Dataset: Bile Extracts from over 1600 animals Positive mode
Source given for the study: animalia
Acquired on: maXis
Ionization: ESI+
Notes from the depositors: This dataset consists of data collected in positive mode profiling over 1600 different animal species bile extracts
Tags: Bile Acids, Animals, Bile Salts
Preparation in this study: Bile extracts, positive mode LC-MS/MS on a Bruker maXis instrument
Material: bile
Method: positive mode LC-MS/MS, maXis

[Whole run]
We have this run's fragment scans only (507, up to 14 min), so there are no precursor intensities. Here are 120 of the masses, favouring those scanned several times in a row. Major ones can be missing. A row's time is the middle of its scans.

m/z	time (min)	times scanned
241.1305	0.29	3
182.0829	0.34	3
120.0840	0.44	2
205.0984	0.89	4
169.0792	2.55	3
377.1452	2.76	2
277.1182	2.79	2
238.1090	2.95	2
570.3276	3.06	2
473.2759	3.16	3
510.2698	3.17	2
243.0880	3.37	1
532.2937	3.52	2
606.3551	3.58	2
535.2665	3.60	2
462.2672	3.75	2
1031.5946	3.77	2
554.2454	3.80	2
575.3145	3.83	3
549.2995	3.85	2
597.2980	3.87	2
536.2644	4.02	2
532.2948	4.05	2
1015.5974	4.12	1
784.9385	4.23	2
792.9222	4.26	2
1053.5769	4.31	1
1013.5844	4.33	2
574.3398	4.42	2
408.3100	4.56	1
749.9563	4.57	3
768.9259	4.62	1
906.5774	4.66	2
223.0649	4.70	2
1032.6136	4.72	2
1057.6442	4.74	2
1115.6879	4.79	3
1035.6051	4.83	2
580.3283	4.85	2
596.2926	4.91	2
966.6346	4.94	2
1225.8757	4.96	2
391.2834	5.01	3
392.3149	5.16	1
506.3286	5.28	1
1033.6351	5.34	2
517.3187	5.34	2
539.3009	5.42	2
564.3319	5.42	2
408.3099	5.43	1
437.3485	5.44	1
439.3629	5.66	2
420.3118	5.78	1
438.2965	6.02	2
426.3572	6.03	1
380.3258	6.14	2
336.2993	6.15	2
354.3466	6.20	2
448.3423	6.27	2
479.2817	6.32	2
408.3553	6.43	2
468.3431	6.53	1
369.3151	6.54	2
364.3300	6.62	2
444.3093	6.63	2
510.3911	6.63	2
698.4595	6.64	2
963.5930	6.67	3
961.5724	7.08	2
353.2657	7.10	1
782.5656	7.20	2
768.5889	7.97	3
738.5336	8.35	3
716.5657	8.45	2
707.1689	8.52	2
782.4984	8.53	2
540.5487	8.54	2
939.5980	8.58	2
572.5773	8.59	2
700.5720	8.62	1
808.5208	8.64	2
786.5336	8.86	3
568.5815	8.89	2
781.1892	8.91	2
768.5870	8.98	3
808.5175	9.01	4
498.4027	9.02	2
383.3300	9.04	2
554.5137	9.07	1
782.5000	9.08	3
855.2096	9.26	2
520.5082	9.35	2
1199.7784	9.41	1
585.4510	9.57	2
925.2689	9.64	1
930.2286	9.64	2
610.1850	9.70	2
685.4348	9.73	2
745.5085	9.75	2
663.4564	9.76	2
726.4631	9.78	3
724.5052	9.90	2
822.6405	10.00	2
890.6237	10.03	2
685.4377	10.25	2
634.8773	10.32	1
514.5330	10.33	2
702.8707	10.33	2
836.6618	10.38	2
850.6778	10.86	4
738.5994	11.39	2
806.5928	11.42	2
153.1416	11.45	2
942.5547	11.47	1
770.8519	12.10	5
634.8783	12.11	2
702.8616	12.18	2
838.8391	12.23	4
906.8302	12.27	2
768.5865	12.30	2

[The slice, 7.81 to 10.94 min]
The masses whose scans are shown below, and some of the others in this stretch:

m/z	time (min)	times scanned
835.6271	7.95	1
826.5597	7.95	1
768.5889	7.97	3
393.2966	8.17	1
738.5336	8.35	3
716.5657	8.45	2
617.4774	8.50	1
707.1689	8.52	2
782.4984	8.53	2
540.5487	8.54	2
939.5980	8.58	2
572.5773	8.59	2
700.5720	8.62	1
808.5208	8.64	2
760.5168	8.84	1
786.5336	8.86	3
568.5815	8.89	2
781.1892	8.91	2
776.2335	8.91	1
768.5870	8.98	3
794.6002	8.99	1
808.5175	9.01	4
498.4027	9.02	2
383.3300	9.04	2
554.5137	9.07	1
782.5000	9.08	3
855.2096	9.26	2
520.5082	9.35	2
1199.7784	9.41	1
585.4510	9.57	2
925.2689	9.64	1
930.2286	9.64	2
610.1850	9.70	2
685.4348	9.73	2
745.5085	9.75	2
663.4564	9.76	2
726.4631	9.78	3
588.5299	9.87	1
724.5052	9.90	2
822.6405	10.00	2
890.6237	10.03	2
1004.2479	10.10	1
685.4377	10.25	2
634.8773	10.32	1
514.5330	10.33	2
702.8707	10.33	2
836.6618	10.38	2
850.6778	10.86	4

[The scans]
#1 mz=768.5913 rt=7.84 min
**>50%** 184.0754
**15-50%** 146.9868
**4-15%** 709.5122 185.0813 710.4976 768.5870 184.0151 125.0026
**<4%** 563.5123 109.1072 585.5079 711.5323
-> Ion C44H83NO7P+, likely [M+H]+ of C44H82NO7P; structure open. Class: Glycerophospholipids.
Peaks: 184.0151 = C7H7NO3P+; 709.5122 = C41H74O7P+ (C3H9N lost); 768.5870 = C44H83NO7P+ (precursor)

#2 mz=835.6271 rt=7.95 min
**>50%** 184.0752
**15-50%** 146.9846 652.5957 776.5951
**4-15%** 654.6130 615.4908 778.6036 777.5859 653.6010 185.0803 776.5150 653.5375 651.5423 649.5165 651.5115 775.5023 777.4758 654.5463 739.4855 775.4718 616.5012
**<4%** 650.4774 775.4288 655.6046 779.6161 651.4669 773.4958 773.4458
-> Tentative composition C48H88N2O7P+.
Peaks: 146.9846 = C4H4O4P+; 776.5951 = C46H83NO6P+ (C2H5NO lost)

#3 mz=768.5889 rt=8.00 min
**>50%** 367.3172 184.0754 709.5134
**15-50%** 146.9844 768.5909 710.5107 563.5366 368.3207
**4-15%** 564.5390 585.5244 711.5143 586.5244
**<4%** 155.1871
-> Ion C44H83NO7P+, likely [M+H]+ of C44H82NO7P; structure open. This scan alone may not settle the call.
Peaks: 146.9844 = C4H4O4P+; 586.5244 = C38H68NO3+; 709.5134 = C41H74O7P+ (C3H9N lost); 710.5107 = C40H73NO7P+ (C4H10 lost); 768.5909 = C44H83NO7P+ (precursor)

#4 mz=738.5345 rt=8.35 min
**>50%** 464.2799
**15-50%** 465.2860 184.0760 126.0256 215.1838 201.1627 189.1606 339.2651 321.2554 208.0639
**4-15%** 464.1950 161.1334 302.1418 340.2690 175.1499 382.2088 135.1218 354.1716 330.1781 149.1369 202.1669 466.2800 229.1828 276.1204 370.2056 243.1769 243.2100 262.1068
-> Tentatively the lipid PC O-34:5 (C42H76NO7P, [M+H]+). This scan alone may not settle the call.
Peaks: 161.1334 = C12H17+; 175.1499 = C13H19+; 201.1627 = C15H21+; 208.0639 = C10H10NO4+; 229.1828 = C13H25O3+; 243.1769 = C17H23O+; 243.2100 = C18H27+; 276.1204 = C8H23NO7P+; 302.1418 = C17H20NO4+; 339.2651 = C17H40O4P+; 340.2690 = C23H34NO+; 370.2056 = C22H28NO4+; 464.2799 = C22H43NO7P+

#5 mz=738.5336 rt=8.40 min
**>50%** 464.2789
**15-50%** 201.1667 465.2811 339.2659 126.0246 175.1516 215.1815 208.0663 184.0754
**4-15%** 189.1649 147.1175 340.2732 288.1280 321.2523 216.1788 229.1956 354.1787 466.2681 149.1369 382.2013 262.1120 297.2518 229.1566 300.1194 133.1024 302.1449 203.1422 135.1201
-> Tentatively the lipid PC O-34:5 (C42H76NO7P, [M+H]+). This scan alone may not settle the call.
Peaks: 133.1024 = C10H13+; 147.1175 = C11H15+; 189.1649 = C14H21+; 201.1667 = C15H21+; 203.1422 = C14H19O+; 215.1815 = C16H23+; 229.1956 = C17H25+; 464.2789 = C22H43NO7P+

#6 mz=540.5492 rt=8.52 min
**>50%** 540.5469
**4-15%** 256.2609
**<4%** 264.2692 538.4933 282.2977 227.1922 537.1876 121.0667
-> Likely inorganic or metal-containing ion. This scan alone may not settle the call.

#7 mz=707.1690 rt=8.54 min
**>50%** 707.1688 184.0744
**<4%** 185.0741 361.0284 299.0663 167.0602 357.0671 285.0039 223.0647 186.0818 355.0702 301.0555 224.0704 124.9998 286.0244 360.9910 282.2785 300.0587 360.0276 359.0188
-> Likely siloxane background ion. This scan alone may not settle the call.

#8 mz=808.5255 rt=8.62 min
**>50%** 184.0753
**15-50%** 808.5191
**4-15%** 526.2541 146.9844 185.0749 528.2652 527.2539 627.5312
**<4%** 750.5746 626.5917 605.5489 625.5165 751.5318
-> Tentative composition C46H76NNaO7P+. This ion alone may not settle the call.

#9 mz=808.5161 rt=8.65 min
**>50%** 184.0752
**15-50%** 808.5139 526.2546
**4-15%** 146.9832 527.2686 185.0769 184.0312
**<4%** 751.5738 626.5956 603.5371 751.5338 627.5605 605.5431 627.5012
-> Tentatively the lipid PC 36:7;O2 (C44H74NO10P, [M+H]+). This scan alone may not settle the call.
Peaks: 146.9832 = C4H4O4P+; 526.2546 = C26H41NO8P+; 808.5139 = C44H75NO10P+ (precursor)

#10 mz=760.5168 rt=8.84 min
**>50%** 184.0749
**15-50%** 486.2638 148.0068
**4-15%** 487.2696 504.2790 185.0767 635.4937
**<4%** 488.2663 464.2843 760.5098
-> Tentatively the lipid PS 34:2 (C40H74NO10P, [M+H]+). This scan alone may not settle the call.
Peaks: 486.2638 = C24H41NO7P+; 635.4937 = C38H67O7+; 760.5098 = C40H75NO10P+ (precursor)

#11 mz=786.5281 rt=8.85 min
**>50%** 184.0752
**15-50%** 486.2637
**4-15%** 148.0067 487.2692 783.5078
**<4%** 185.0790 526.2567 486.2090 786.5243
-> Tentatively the lipid PC 34:4;O2 (C42H76NO10P, [M+H]+). This scan alone may not settle the call.
Peaks: 486.2637 = C24H41NO7P+; 786.5243 = C42H77NO10P+ (precursor)

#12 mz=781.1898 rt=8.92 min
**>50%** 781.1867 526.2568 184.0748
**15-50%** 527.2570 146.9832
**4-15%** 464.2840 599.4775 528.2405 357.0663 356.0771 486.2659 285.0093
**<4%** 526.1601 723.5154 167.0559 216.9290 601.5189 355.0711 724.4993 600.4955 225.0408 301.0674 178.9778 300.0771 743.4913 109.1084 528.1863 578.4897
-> Likely siloxane background ion. This scan alone may not settle the call.

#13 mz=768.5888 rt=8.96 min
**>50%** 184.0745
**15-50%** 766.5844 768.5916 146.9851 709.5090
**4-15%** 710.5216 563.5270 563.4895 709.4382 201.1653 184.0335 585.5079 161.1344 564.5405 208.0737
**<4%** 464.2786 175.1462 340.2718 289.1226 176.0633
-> Tentative composition C44H83NO7P+.
Peaks: 146.9851 = C4H4O4P+; 161.1344 = C12H17+; 201.1653 = C15H21+; 208.0737 = C7H15NO4P+; 564.5405 = C36H70NO3+; 710.5216 = C40H73NO7P+ (C4H10 lost); 768.5916 = C44H83NO7P+ (precursor)

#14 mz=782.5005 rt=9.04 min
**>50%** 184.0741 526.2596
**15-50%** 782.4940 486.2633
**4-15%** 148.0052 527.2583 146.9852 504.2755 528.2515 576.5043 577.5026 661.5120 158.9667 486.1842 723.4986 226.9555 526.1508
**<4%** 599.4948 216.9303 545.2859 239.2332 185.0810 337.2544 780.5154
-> Tentative composition C42H73NO10P+.
Peaks: 146.9852 = C4H4O4P+; 184.0741 = C5H15NO4P+; 486.2633 = C24H41NO7P+; 504.2755 = C24H43NO8P+; 526.2596 = C26H41NO8P+; 576.5043 = C36H66NO4+; 661.5120 = C40H69O7+; 723.4986 = C41H72O8P+ (CHNO2 lost); 782.4940 = C42H73NO10P+ (precursor)

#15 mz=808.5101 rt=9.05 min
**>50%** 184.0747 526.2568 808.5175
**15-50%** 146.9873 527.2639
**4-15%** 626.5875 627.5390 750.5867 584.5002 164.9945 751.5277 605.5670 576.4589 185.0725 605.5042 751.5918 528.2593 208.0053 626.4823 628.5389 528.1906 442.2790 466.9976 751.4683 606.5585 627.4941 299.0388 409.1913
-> Tentatively the lipid PC 36:7;O2 (C44H74NO10P, [M+H]+).
Peaks: 164.9945 = C4H6O5P+; 526.2568 = C26H41NO8P+; 605.5670 = C43H73O+; 606.5585 = C42H72NO+; 627.5390 = C41H71O4+; 808.5175 = C44H75NO10P+ (precursor)

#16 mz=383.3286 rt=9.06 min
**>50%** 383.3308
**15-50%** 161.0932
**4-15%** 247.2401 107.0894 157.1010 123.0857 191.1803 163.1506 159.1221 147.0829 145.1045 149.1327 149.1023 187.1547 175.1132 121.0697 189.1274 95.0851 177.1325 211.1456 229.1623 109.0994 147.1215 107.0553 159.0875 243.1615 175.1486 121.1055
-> Tentative composition C27H43O+.

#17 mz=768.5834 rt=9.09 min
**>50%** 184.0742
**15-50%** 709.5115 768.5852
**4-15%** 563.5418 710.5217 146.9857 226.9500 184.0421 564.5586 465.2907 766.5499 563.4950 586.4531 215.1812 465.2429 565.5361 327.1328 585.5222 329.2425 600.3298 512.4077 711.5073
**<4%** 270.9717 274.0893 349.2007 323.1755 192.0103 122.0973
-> Tentative composition C44H83NO7P+. Class: Glycerophospholipids. This scan alone may not settle the call.
Peaks: 146.9857 = C4H4O4P+; 184.0421 = C11H6NO2+; 184.0742 = C5H15NO4P+; 215.1812 = C16H23+; 512.4077 = C26H59NO6P+; 563.5418 = C37H71O3+; 564.5586 = C40H70N+; 565.5361 = C40H69O+; 710.5217 = C40H73NO7P+ (C4H10 lost); 768.5852 = C44H83NO7P+ (precursor)

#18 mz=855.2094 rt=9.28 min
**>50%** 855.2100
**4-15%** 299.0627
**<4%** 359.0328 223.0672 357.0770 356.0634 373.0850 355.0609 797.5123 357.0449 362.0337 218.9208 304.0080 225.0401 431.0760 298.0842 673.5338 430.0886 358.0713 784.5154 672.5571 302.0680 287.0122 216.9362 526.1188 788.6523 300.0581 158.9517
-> Tentative composition C42H40NaO18+.

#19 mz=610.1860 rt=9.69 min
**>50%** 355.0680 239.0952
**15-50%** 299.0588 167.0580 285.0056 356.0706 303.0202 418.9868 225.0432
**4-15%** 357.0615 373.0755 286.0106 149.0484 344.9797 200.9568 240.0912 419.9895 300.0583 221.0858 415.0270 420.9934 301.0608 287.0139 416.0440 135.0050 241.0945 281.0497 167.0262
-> Likely siloxane background ion.

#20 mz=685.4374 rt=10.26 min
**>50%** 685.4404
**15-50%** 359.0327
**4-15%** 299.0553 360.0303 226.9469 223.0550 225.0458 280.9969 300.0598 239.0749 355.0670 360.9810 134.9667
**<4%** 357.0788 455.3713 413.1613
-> Likely siloxane background ion. This scan alone may not settle the call.

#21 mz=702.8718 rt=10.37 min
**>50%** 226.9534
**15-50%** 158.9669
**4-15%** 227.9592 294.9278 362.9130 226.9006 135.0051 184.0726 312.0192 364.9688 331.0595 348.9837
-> Likely salt cluster ion: C10O10F15Na6+.

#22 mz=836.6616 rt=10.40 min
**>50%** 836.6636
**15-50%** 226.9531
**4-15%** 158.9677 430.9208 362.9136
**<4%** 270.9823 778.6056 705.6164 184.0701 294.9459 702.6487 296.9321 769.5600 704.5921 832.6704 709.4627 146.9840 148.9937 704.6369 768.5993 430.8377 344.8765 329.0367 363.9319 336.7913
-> Tentative composition C49H91NO7P+. This scan alone may not settle the call.

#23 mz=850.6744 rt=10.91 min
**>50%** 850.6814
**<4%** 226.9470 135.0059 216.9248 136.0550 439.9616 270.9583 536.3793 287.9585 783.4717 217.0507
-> Tentative composition C48H93NNaO9+. This ion alone may not settle the call.

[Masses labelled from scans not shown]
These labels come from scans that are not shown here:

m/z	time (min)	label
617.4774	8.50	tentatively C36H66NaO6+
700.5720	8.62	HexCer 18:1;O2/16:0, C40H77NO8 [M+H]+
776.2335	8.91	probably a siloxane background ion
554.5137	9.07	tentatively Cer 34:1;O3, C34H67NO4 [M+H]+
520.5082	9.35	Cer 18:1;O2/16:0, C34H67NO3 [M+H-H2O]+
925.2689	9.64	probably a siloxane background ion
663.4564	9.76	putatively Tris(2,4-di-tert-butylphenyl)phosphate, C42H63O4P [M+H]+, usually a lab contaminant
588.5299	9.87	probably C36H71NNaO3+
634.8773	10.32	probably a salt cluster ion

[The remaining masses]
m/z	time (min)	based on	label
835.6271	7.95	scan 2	tentatively C48H88N2O7P+
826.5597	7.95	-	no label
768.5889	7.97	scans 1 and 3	probably C44H82NO7P [M+H]+
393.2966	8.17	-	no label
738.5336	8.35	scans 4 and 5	tentatively PC O-34:5, C42H76NO7P [M+H]+
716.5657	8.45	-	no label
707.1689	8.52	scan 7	probably a siloxane background ion
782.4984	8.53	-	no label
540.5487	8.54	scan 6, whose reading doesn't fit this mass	no label
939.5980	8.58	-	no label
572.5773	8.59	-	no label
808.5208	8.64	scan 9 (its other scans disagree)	tentatively PC 36:7;O2, C44H74NO10P [M+H]+
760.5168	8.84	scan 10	tentatively PS 34:2, C40H74NO10P [M+H]+
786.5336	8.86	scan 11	tentatively PC 34:4;O2, C42H76NO10P [M+H]+
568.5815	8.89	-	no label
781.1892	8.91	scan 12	probably a siloxane background ion
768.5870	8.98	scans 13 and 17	tentatively C44H83NO7P+
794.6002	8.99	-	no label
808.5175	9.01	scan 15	tentatively PC 36:7;O2, C44H74NO10P [M+H]+
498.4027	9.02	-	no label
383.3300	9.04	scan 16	tentatively C27H43O+
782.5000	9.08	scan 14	tentatively C42H73NO10P+
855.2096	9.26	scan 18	tentatively C42H40NaO18+
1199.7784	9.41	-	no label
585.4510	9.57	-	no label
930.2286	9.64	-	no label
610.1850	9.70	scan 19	probably a siloxane background ion
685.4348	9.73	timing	probably [M+Na]+ of the molecule that gives 663.4564 (putatively Tris(2,4-di-tert-butylphenyl)phosphate), usually a lab contaminant
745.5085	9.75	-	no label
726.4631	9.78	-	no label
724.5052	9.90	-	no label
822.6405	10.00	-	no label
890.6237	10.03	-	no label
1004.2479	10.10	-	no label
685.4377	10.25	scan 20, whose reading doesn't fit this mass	no label
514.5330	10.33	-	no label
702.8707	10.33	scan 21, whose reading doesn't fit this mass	no label
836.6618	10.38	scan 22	tentatively C49H91NO7P+
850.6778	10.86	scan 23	tentatively C48H93NNaO9+

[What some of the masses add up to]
- At 9.76 min, 2 masses probably come from one molecule, putatively Tris(2,4-di-tert-butylphenyl)phosphate (C42H63O4P), usually a lab contaminant: 663.4564 [M+H]+ and 685.4348 [M+Na]+.